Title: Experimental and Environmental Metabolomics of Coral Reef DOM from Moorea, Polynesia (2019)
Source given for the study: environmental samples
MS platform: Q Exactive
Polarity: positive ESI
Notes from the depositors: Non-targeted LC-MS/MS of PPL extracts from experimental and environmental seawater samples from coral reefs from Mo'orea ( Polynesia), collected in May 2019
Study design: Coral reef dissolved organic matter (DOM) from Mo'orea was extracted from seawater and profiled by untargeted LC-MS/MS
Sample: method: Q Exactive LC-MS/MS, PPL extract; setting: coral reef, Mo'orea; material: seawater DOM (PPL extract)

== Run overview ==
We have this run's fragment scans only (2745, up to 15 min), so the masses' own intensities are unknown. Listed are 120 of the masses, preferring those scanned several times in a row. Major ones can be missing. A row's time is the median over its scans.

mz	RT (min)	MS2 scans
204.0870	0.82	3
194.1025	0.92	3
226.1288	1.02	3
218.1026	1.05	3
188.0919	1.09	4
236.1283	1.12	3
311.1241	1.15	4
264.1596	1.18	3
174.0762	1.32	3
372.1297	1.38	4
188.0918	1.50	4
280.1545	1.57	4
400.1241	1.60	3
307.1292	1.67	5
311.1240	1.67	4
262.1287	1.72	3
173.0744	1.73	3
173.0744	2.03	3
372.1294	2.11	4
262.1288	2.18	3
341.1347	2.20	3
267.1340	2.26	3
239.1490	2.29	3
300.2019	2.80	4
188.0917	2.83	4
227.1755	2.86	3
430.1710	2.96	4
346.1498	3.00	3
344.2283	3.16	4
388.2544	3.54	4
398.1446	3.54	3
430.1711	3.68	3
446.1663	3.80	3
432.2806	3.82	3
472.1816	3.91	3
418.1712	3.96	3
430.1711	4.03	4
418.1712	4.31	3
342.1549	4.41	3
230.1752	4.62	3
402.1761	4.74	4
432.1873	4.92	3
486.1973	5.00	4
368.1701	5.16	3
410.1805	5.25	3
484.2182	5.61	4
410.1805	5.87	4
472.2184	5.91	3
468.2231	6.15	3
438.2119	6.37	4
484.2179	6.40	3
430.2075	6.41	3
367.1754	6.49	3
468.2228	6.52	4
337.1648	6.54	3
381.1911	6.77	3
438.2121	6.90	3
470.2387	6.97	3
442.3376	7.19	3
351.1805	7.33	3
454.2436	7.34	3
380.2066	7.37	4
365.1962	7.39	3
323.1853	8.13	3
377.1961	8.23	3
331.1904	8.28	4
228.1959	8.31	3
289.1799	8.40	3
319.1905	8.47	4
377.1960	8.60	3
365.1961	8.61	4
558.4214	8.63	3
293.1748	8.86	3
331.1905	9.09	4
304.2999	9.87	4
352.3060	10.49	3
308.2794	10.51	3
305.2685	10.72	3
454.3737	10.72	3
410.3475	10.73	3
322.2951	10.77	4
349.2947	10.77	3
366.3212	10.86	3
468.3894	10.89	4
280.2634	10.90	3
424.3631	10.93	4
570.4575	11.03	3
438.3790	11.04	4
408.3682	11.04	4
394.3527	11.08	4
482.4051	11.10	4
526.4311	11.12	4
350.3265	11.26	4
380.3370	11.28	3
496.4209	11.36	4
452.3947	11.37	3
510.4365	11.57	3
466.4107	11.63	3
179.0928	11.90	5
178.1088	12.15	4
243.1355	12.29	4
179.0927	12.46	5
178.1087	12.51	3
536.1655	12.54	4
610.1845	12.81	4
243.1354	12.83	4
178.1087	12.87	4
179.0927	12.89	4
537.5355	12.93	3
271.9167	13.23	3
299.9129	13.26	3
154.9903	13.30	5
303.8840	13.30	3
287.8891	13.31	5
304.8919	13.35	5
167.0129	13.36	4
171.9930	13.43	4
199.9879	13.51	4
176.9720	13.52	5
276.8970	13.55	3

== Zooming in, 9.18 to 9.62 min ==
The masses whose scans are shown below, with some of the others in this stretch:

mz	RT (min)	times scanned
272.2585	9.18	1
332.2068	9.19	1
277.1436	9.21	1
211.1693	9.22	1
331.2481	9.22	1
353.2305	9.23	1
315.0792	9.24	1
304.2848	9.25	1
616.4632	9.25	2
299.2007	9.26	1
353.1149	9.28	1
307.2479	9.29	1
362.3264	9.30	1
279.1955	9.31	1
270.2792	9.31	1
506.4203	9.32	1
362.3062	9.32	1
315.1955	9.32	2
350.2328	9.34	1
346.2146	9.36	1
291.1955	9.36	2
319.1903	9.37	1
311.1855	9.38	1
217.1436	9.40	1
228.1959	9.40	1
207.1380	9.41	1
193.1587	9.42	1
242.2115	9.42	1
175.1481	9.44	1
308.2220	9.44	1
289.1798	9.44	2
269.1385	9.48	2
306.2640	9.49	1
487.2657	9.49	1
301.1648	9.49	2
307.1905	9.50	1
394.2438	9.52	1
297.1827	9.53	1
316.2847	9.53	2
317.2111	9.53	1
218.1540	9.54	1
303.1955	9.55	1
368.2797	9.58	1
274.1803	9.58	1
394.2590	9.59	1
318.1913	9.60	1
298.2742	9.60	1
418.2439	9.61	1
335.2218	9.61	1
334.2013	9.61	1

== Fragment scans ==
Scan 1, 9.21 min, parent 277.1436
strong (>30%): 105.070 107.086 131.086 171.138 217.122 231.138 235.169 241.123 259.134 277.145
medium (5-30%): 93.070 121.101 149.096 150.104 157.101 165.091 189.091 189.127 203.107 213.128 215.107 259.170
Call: Ion formula C16H21O4+; adduct and structure open. (p = 1.00).
Peak formulas, by exact mass: 93.070: C7H9+ (C9H12O4 lost); 105.070: C8H9+ (C8H12O4 lost); 107.086: C8H11+ (C8H10O4 lost); 121.101: C9H13+ (C7H8O4 lost); 131.086: C10H11+ (C6H10O4 lost); 149.096: C10H13O+ (C6H8O3 lost); 150.104: C10H14O+•; 157.101: C12H13+ (C4H8O4 lost); 165.091: C10H13O2+ (C6H8O2 lost); 189.091: C12H13O2+ (C4H8O2 lost); 189.127: C13H17O+ (C3H4O3 lost); 203.107: C13H15O2+ (C3H6O2 lost); 213.128: C15H17O+ (CH2O2 + H2O lost); 215.107: C14H15O2+ (C2H6O2 lost); 217.122: C14H17O2+ (C2H4O2 lost); 231.138: C15H19O2+ (CH2O2 lost); 241.123: C16H17O2+ (2 H2O lost); 259.134: C16H19O3+ (H2O lost); 277.145: C16H21O4+ (precursor)

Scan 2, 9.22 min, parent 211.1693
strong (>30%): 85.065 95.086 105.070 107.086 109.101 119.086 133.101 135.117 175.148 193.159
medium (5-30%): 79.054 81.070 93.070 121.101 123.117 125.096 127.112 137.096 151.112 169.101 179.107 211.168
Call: Likely formula C13H22O2 ([M+H]+, ion C13H23O2+). (p = 0.79).
Peak formulas, by exact mass: 79.054: C6H7+ (C7H16O2 lost); 81.070: C6H9+ (C7H14O2 lost); 85.065: C5H9O+ (C8H14O lost); 93.070: C7H9+ (C6H14O2 lost); 95.086: C7H11+ (C6H12O2 lost); 105.070: C8H9+; 107.086: C8H11+ (C5H12O2 lost); 109.101: C8H13+ (C5H10O2 lost); 121.101: C9H13+ (C4H10O2 lost); 123.117: C9H15+ (C4H8O2 lost); 125.096: C8H13O+ (C5H10O lost); 127.112: C8H15O+ (C5H8O lost); 133.101: C10H13+; 135.117: C10H15+ (C3H8O2 lost); 137.096: C9H13O+ (C4H10O lost); 151.112: C10H15O+ (C3H8O lost); 175.148: C13H19+ (2 H2O lost); 193.159: C13H21O+ (H2O lost); 211.168: C13H23O2+ (precursor)

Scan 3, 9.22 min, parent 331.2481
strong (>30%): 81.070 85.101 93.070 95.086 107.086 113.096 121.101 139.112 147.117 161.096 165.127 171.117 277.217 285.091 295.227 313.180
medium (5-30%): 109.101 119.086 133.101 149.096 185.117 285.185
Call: Likely formula C18H34O5 ([M+H]+, ion C18H35O5+). (p = 0.93).
Peak formulas, by exact mass: 81.070: C6H9+; 85.101: C6H13+; 93.070: C7H9+; 95.086: C7H11+; 107.086: C8H11+; 109.101: C8H13+; 113.096: C7H13O+; 119.086: C9H11+; 121.101: C9H13+; 133.101: C10H13+; 139.112: C9H15O+ (C9H20O4 lost); 147.117: C11H15+; 149.096: C10H13O+; 161.096: C11H13O+; 165.127: C11H17O+; 171.117: C13H15+; 185.117: C10H17O3+ (C8H18O2 lost); 277.217: C18H29O2+ (3 H2O lost); 295.227: C18H31O3+ (2 H2O lost)

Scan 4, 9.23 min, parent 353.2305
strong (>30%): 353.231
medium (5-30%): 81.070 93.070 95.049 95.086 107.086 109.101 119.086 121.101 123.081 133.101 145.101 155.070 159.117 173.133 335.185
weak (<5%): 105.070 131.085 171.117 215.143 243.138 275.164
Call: Appears at about the same time as scan 3, and together they fit one molecule, C18H34O5, as [M+H]+ there and [M+Na]+ here. So this ion is probably C18H34NaO5+.
Peak formulas, by exact mass: 81.070: C6H9+; 93.070: C7H9+; 95.049: C6H7O+; 95.086: C7H11+; 105.070: C8H9+; 107.086: C8H11+; 109.101: C8H13+; 119.086: C9H11+; 121.101: C9H13+; 123.081: C8H11O+; 131.085: C10H11+; 133.101: C10H13+; 145.101: C11H13+; 155.070: C8H11O3+; 159.117: C12H15+; 171.117: C13H15+; 173.133: C13H17+; 215.143: C15H19O+; 353.231: C18H34NaO5+ (precursor)

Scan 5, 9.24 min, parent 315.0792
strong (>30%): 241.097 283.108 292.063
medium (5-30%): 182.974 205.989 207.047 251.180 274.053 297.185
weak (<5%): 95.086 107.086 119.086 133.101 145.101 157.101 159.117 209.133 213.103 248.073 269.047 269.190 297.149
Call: Likely metal adduct ion. (p = 0.50)

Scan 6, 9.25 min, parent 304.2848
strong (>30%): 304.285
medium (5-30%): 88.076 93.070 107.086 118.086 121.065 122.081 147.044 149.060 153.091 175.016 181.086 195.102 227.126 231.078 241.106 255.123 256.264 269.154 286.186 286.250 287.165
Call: Ion formula C17H38NO3+; adduct and structure open.

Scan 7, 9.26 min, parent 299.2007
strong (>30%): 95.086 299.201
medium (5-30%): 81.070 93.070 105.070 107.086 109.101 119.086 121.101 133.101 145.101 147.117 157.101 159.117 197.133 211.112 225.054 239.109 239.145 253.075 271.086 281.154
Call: Ion formula C20H27O2+; adduct and structure open. (p = 1.00).
Peak formulas, by exact mass: 81.070: C6H9+; 93.070: C7H9+; 95.086: C7H11+; 105.070: C8H9+ (C12H18O2 lost); 107.086: C8H11+ (C12H16O2 lost); 109.101: C8H13+ (C12H14O2 lost); 119.086: C9H11+ (C11H16O2 lost); 121.101: C9H13+ (C11H14O2 lost); 133.101: C10H13+ (C10H14O2 lost); 145.101: C11H13+ (C9H14O2 lost); 147.117: C11H15+ (C9H12O2 lost); 157.101: C12H13+ (C8H14O2 lost); 159.117: C12H15+ (C8H12O2 lost); 197.133: C15H17+ (C5H10O2 lost); 211.112: C15H15O+ (C5H12O lost); 299.201: C20H27O2+ (precursor)
Structure candidates, most likely first: 9% hydroxyretinoate, CC(C=CC1=C(C)C(O)CCC1(C)C)=CC=CC(C)=CC(=O)O as [M+H-H2O]+; 4% Norethindrone, C#CC1(O)CCC2C3CCC4=CC(=O)CCC4C3CCC21C as [M+H]+; 87% none of these

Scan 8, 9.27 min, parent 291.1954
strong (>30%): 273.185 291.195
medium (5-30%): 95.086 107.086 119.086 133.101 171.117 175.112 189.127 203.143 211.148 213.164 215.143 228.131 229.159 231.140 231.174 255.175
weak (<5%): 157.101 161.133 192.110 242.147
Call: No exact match. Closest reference: androstanedione, CC12CCC3C(CCC4CC(=O)CCC43C)C1CCC2=O ([M+H]+ 289.2162), shifted by +1.9793 (+O -CH2). Likely C18H26O3, observed as [M+H]+. Treat the relationship as a lead only.
Peak formulas, by exact mass: 95.086: C7H11+ (C11H16O3 lost); 107.086: C8H11+ (C10H16O3 lost); 119.086: C9H11+ (C9H16O3 lost); 133.101: C10H13+ (C8H14O3 lost); 157.101: C12H13+ (C6H14O3 lost); 161.133: C12H17+ (C6H10O3 lost); 171.117: C13H15+ (C5H12O3 lost); 175.112: C12H15O+ (C6H12O2 lost); 189.127: C13H17O+ (C5H10O2 lost); 203.143: C14H19O+ (C4H8O2 lost); 211.148: C16H19+; 213.164: C16H21+ (C2H6O3 lost); 215.143: C15H19O+ (C3H8O2 lost); 229.159: C16H21O+ (C2H6O2 lost); 231.174: C16H23O+ (C2H4O2 lost); 255.175: C18H23O+ (2 H2O lost); 273.185: C18H25O2+ (H2O lost); 291.195: C18H27O3+ (precursor)

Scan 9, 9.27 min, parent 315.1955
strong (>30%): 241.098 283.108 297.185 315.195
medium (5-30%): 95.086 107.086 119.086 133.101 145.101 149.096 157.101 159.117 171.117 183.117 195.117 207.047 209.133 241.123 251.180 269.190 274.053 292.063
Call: Ion formula C20H27O3+; adduct and structure open.

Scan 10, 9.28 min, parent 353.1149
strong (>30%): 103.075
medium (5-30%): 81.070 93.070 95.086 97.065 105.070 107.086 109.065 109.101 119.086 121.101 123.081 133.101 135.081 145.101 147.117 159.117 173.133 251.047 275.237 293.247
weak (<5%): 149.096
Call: Ion formula probably C17H22O6P+. This scan alone may not settle the call. (p = 0.72).
Peak formulas, by exact mass: 81.070: C6H9+; 93.070: C7H9+; 95.086: C7H11+; 97.065: C6H9O+; 103.075: C5H11O2+; 105.070: C8H9+; 107.086: C8H11+; 109.065: C7H9O+; 109.101: C8H13+; 119.086: C9H11+; 121.101: C9H13+; 123.081: C8H11O+; 133.101: C10H13+; 135.081: C9H11O+; 145.101: C11H13+; 147.117: C11H15+; 149.096: C10H13O+; 159.117: C12H15+ (C5H7O6P lost); 173.133: C13H17+ (C4H5O6P lost); 251.047: C12H12O4P+ (C5H10O2 lost)
Structure candidates for C17H21O6P [M+H]+, most likely first: 12% COCCOCCOP(=O)(Oc1ccccc1)Oc1ccccc1 (in silico); 88% none of these

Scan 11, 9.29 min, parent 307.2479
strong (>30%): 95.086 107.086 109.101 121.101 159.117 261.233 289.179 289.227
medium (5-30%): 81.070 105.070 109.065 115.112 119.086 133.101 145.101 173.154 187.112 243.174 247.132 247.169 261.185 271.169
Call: Ion formula probably C16H35O5+. This scan alone may not settle the call.

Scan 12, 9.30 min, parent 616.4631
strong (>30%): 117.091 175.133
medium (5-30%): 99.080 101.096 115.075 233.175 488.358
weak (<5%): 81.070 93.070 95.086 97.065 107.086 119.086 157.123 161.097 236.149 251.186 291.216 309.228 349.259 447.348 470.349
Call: PPG (10), CC(O)COC(C)COC(C)COC(C)COC(C)COC(C)COC(C)COC(C)COC(C)COC(C)CO or a close isomer (C30H62O11, [M+NH4]+). (p = 0.93).
Peak formulas, by exact mass: 97.065: C6H9O+; 99.080: C6H11O+; 101.096: C6H13O+; 115.075: C6H11O2+; 117.091: C6H13O2+; 175.133: C9H19O3+; 233.175: C12H25O4+
Structure candidates for C30H62O11 [M+NH4]+, most likely first: 47% PPG (10), CC(O)COC(C)COC(C)COC(C)COC(C)COC(C)COC(C)COC(C)COC(C)COC(C)CO; 10% CC(O)COC(C)COC(C)COC(C)COC(C)COCC(C)OCC(C)OCC(C)OCC(C)OCC(C)O; 43% none of these

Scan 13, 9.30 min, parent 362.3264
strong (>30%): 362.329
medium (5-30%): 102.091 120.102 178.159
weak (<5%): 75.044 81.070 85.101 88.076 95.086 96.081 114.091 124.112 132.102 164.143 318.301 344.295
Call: Ion formula C20H44NO4+; adduct and structure open. (p = 0.99).
Peak formulas, by exact mass: 75.044: C3H7O2+; 88.076: C4H10NO+; 95.086: C7H11+; 102.091: C5H12NO+; 120.102: C5H14NO2+; 132.102: C6H14NO2+; 164.143: C11H18N+; 178.159: C12H20N+; 318.301: C18H40NO3+ (C2H4O lost); 362.329: C20H44NO4+ (precursor)

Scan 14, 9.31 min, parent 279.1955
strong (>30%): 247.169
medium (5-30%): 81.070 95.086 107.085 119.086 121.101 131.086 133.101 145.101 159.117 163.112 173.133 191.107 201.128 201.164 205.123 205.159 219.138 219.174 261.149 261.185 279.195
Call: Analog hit: Methyl jasmonate | CCC=CCC1C(=O)CCC1CC(=O)OC | [M+H]+ | delta +54.0470 | +C4H6. Formula C17H26O3, [M+H]+. The formula is firmer than the structure.
Peak formulas, by exact mass: 81.070: C6H9+ (C11H18O3 lost); 95.086: C7H11+ (C10H16O3 lost); 107.085: C8H11+ (C9H16O3 lost); 119.086: C9H11+ (C8H16O3 lost); 121.101: C9H13+ (C8H14O3 lost); 131.086: C10H11+ (C7H16O3 lost); 133.101: C10H13+ (C7H14O3 lost); 145.101: C11H13+ (C6H14O3 lost); 159.117: C12H15+ (C5H12O3 lost); 163.112: C11H15O+ (C6H12O2 lost); 173.133: C13H17+ (C4H10O3 lost); 191.107: C12H15O2+ (C5H12O lost); 201.164: C15H21+ (C2H6O3 lost); 205.123: C13H17O2+ (C4H10O lost); 205.159: C14H21O+ (C3H6O2 lost); 219.138: C14H19O2+ (C3H8O lost); 219.174: C15H23O+ (C2H4O2 lost); 247.169: C16H23O2+ (CH4O lost); 261.185: C17H25O2+ (H2O lost); 279.195: C17H27O3+ (precursor)

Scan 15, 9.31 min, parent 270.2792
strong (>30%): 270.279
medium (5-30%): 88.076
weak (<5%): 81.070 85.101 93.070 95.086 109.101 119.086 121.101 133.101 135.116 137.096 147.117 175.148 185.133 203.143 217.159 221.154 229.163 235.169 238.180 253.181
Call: Likely formula C17H35NO ([M+H]+, ion C17H36NO+). (p = 0.72).
Peak formulas, by exact mass: 81.070: C6H9+; 85.101: C6H13+ (C11H23NO lost); 88.076: C4H10NO+ (C13H26 lost); 93.070: C7H9+; 95.086: C7H11+; 109.101: C8H13+; 121.101: C9H13+; 135.116: C10H15+; 270.279: C17H36NO+ (precursor)

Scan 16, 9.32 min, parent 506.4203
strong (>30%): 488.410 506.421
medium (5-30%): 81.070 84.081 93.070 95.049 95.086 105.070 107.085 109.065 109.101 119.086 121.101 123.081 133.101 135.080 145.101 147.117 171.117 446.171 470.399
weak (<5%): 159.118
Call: Ion formula C31H56NO4+; adduct and structure open. (p = 0.90).
Peak formulas, by exact mass: 81.070: C6H9+; 84.081: C5H10N+; 93.070: C7H9+; 95.049: C6H7O+; 95.086: C7H11+; 105.070: C8H9+; 107.085: C8H11+; 109.065: C7H9O+; 109.101: C8H13+; 119.086: C9H11+; 121.101: C9H13+; 123.081: C8H11O+; 133.101: C10H13+; 135.080: C9H11O+; 145.101: C11H13+; 147.117: C11H15+; 159.118: C12H15+; 171.117: C13H15+; 470.399: C31H52NO2+ (2 H2O lost); 488.410: C31H54NO3+ (H2O lost); 506.421: C31H56NO4+ (precursor)

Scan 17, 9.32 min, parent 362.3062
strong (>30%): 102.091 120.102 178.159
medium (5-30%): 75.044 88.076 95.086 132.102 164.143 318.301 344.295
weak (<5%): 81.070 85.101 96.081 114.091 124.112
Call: Level 4: C23H40NO2+.
Peak formulas, by exact mass: 75.044: C3H7O2+; 88.076: C4H10NO+; 95.086: C7H11+; 102.091: C5H12NO+; 120.102: C5H14NO2+; 132.102: C6H14NO2+; 164.143: C11H18N+ (C12H22O2 lost); 178.159: C12H20N+ (C11H20O2 lost); 344.295: C23H38NO+ (H2O lost)

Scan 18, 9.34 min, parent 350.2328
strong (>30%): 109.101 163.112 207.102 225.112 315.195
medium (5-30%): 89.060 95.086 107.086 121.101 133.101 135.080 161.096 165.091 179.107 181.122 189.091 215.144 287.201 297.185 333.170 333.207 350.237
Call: Likely formula C20H28O4 ([M+NH4]+, ion C20H32NO4+). (p = 0.99).
Peak formulas, by exact mass: 95.086: C7H11+; 107.086: C8H11+; 109.101: C8H13+; 121.101: C9H13+; 133.101: C10H13+; 135.080: C9H11O+; 161.096: C11H13O+ (C9H19NO3 lost); 163.112: C11H15O+ (C9H17NO3 lost); 165.091: C10H13O2+ (C10H19NO2 lost); 179.107: C11H15O2+ (C9H17NO2 lost); 181.122: C11H17O2+ (C9H15NO2 lost); 189.091: C12H13O2+ (C8H19NO2 lost); 207.102: C12H15O3+ (C8H17NO lost); 215.144: C15H19O+ (C5H13NO3 lost); 225.112: C12H17O4+ (C8H15N lost); 287.201: C19H27O2+ (CH5NO2 lost); 297.185: C20H25O2+ (2 H2O + NH3 lost); 315.195: C20H27O3+ (H2O + NH3 lost); 333.207: C20H29O4+ (NH3 lost)

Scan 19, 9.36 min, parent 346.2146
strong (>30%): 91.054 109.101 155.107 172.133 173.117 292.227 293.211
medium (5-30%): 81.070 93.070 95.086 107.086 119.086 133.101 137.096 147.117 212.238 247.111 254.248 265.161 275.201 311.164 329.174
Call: By mass alone: 173.117 C9H17O3+, 172.133 C9H18NO2+, 155.107 C9H15O2+, 147.117 C11H15+, 137.096 C9H13O+, 133.101 C10H13+, 119.086 C9H11+, 109.101 C8H13+, 107.086 C8H11+, 95.086 C7H11+, 93.070 C7H9+, 91.054 C7H7+, 81.070 C6H9+. Possible markers: 91.054 (benzyl or tropylium).

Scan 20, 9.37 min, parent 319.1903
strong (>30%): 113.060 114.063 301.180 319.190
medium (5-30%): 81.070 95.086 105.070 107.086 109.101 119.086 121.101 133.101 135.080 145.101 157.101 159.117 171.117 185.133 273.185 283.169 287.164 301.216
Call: Ion formula C19H27O4+; adduct and structure open. (p = 1.00).
Peak formulas, by exact mass: 81.070: C6H9+; 95.086: C7H11+; 105.070: C8H9+; 107.086: C8H11+; 109.101: C8H13+; 113.060: C6H9O2+; 119.086: C9H11+; 121.101: C9H13+ (C10H14O4 lost); 133.101: C10H13+ (C9H14O4 lost); 135.080: C9H11O+ (C10H16O3 lost); 145.101: C11H13+ (C8H14O4 lost); 157.101: C12H13+ (C7H14O4 lost); 159.117: C12H15+ (C7H12O4 lost); 171.117: C13H15+ (C6H12O4 lost); 185.133: C14H17+ (C5H10O4 lost); 273.185: C18H25O2+ (CH2O2 lost); 283.169: C19H23O2+ (2 H2O lost); 287.164: C18H23O3+ (CH4O lost); 301.180: C19H25O3+ (H2O lost); 319.190: C19H27O4+ (precursor)

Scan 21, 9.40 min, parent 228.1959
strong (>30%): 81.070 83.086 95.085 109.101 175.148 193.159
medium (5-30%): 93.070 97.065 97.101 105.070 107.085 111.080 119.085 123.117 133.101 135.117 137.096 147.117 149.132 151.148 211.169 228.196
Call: Ion formula C13H26NO2+; adduct and structure open. (p = 1.00).
Peak formulas, by exact mass: 81.070: C6H9+ (C7H17NO2 lost); 83.086: C6H11+ (C7H15NO2 lost); 93.070: C7H9+; 95.085: C7H11+ (C6H15NO2 lost); 97.065: C6H9O+ (C7H17NO lost); 97.101: C7H13+ (C6H13NO2 lost); 105.070: C8H9+; 107.085: C8H11+; 109.101: C8H13+ (C5H13NO2 lost); 111.080: C7H11O+ (C6H15NO lost); 119.085: C9H11+; 123.117: C9H15+ (C4H11NO2 lost); 133.101: C10H13+; 135.117: C10H15+; 147.117: C11H15+; 149.132: C11H17+; 151.148: C11H19+ (C2H7NO2 lost); 175.148: C13H19+ (2 H2O + NH3 lost); 193.159: C13H21O+ (H2O + NH3 lost); 211.169: C13H23O2+ (NH3 lost); 228.196: C13H26NO2+ (precursor)

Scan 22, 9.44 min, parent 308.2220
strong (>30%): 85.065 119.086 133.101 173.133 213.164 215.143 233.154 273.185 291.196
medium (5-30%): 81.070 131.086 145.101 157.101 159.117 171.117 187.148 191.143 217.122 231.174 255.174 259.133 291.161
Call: Comes out with scan 8, and the two masses fit one molecule, C18H26O3, as [M+H]+ there and [M+NH4]+ here. So this ion is probably C18H30NO3+.
Peak formulas, by exact mass: 81.070: C6H9+; 85.065: C5H9O+; 119.086: C9H11+ (C9H19NO3 lost); 131.086: C10H11+ (C8H19NO3 lost); 133.101: C10H13+ (C8H17NO3 lost); 145.101: C11H13+ (C7H17NO3 lost); 157.101: C12H13+; 159.117: C12H15+ (C6H15NO3 lost); 173.133: C13H17+ (C5H13NO3 lost); 187.148: C14H19+ (C4H11NO3 lost); 191.143: C13H19O+ (C5H11NO2 lost); 213.164: C16H21+; 215.143: C15H19O+; 231.174: C16H23O+ (C2H7NO2 lost); 233.154: C15H21O2+ (C3H9NO lost); 255.174: C18H23O+ (2 H2O + NH3 lost); 273.185: C18H25O2+ (H2O + NH3 lost); 291.196: C18H27O3+ (NH3 lost)

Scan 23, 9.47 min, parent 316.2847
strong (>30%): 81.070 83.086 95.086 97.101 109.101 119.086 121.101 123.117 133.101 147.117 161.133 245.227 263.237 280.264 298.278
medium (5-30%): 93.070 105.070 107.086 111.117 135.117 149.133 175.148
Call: Ion formula C18H38NO3+; adduct and structure open. (p = 1.00).
Peak formulas, by exact mass: 81.070: C6H9+; 83.086: C6H11+; 93.070: C7H9+; 95.086: C7H11+; 97.101: C7H13+; 105.070: C8H9+; 107.086: C8H11+; 109.101: C8H13+; 111.117: C8H15+; 119.086: C9H11+; 121.101: C9H13+; 123.117: C9H15+; 133.101: C10H13+; 135.117: C10H15+; 147.117: C11H15+; 149.133: C11H17+; 161.133: C12H17+; 245.227: C18H29+; 263.237: C18H31O+ (2 H2O + NH3 lost); 280.264: C18H34NO+ (2 H2O lost)

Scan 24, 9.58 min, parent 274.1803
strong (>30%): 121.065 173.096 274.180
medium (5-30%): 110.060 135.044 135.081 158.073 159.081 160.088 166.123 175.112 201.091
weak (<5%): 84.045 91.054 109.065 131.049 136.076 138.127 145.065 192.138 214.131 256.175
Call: Likely formula C17H23NO2 ([M+H]+, ion C17H24NO2+). (p = 0.95).
Peak formulas, by exact mass: 110.060: C6H8NO+ (C11H16O lost); 121.065: C8H9O+ (C9H15NO lost); 131.049: C9H7O+ (C8H17NO lost); 135.044: C8H7O2+ (C9H17N lost); 135.081: C9H11O+ (C8H13NO lost); 158.073: C11H10O+•; 159.081: C11H11O+ (C6H13NO lost); 166.123: C10H16NO+ (C7H8O lost); 173.096: C12H13O+ (C5H11NO lost); 175.112: C12H15O+ (C5H9NO lost); 192.138: C12H18NO+ (C5H6O lost); 201.091: C13H13O2+ (C4H11N lost); 274.180: C17H24NO2+ (precursor)
Structure candidates for C17H23NO2 [M+H]+, most likely first: 43% 6-(4-methoxyphenyl)-N-(2-methylpropyl)hexa-2,4-dienamide, COc1ccc(CC=CC=CC(=O)NCC(C)C)cc1; 57% none of these

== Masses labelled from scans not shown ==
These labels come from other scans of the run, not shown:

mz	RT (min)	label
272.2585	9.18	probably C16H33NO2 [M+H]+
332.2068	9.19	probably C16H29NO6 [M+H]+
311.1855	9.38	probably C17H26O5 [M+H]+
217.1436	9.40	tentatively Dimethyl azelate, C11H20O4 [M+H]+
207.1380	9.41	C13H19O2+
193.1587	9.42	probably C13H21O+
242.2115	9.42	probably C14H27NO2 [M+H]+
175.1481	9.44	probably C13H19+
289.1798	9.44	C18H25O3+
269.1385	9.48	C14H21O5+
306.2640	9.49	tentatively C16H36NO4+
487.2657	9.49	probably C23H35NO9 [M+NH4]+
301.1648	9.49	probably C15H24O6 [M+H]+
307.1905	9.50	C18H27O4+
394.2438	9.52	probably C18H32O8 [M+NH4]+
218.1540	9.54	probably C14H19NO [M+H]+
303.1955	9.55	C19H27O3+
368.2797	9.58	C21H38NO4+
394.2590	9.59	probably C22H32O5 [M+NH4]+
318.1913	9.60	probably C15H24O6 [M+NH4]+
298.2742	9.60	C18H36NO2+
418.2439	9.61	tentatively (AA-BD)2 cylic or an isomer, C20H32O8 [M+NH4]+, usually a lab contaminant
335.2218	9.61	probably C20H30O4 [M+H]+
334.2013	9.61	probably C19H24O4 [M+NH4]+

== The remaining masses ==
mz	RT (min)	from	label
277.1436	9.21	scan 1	C16H21O4+
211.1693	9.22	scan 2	probably C13H22O2 [M+H]+
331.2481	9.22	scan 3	probably C18H34O5 [M+H]+
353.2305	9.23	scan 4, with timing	probably [M+Na]+ of the molecule that gives 331.2481 (C18H34O5)
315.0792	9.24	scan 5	probably a metal adduct ion
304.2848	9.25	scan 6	probably C17H38NO3+
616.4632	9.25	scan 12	PPG (10) or an isomer, C30H62O11 [M+NH4]+, usually a lab contaminant
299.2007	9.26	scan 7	C20H27O2+
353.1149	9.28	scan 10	tentatively C17H22O6P+
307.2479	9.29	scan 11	tentatively C16H35O5+
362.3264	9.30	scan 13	C20H44NO4+
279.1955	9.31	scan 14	probably C17H26O3 [M+H]+
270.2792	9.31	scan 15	probably C17H35NO [M+H]+
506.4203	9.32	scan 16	C31H56NO4+
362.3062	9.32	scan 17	C23H40NO2+
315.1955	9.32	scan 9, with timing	probably [M+H-H2O]+ of the molecule that gives 350.2328 (C20H28O4)
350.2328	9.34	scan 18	probably C20H28O4 [M+NH4]+
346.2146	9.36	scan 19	unassigned
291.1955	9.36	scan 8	probably C18H26O3 [M+H]+
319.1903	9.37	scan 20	C19H27O4+
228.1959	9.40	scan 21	C13H26NO2+
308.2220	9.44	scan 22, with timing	probably [M+NH4]+ of the molecule that gives 291.1955 (C18H26O3)
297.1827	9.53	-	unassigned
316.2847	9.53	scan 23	C18H38NO3+
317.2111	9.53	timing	probably [M+H-H2O]+ of the molecule that gives 335.2218 (C20H30O4)
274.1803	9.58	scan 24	probably C17H23NO2 [M+H]+

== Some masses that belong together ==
- At 9.22 min, 2 masses probably come from one molecule, C18H34O5: 331.2481 [M+H]+ and 353.2305 [M+Na]+.
- At 9.34 min, 2 masses probably come from one molecule, C20H28O4: 350.2328 [M+NH4]+ and 315.1955 [M+H-H2O]+.
- At 9.36 min, 2 masses probably come from one molecule, C18H26O3: 291.1955 [M+H]+ and 308.2220 [M+NH4]+.
- At 9.61 min, 2 masses probably come from one molecule, C20H30O4: 335.2218 [M+H]+ and 317.2111 [M+H-H2O]+.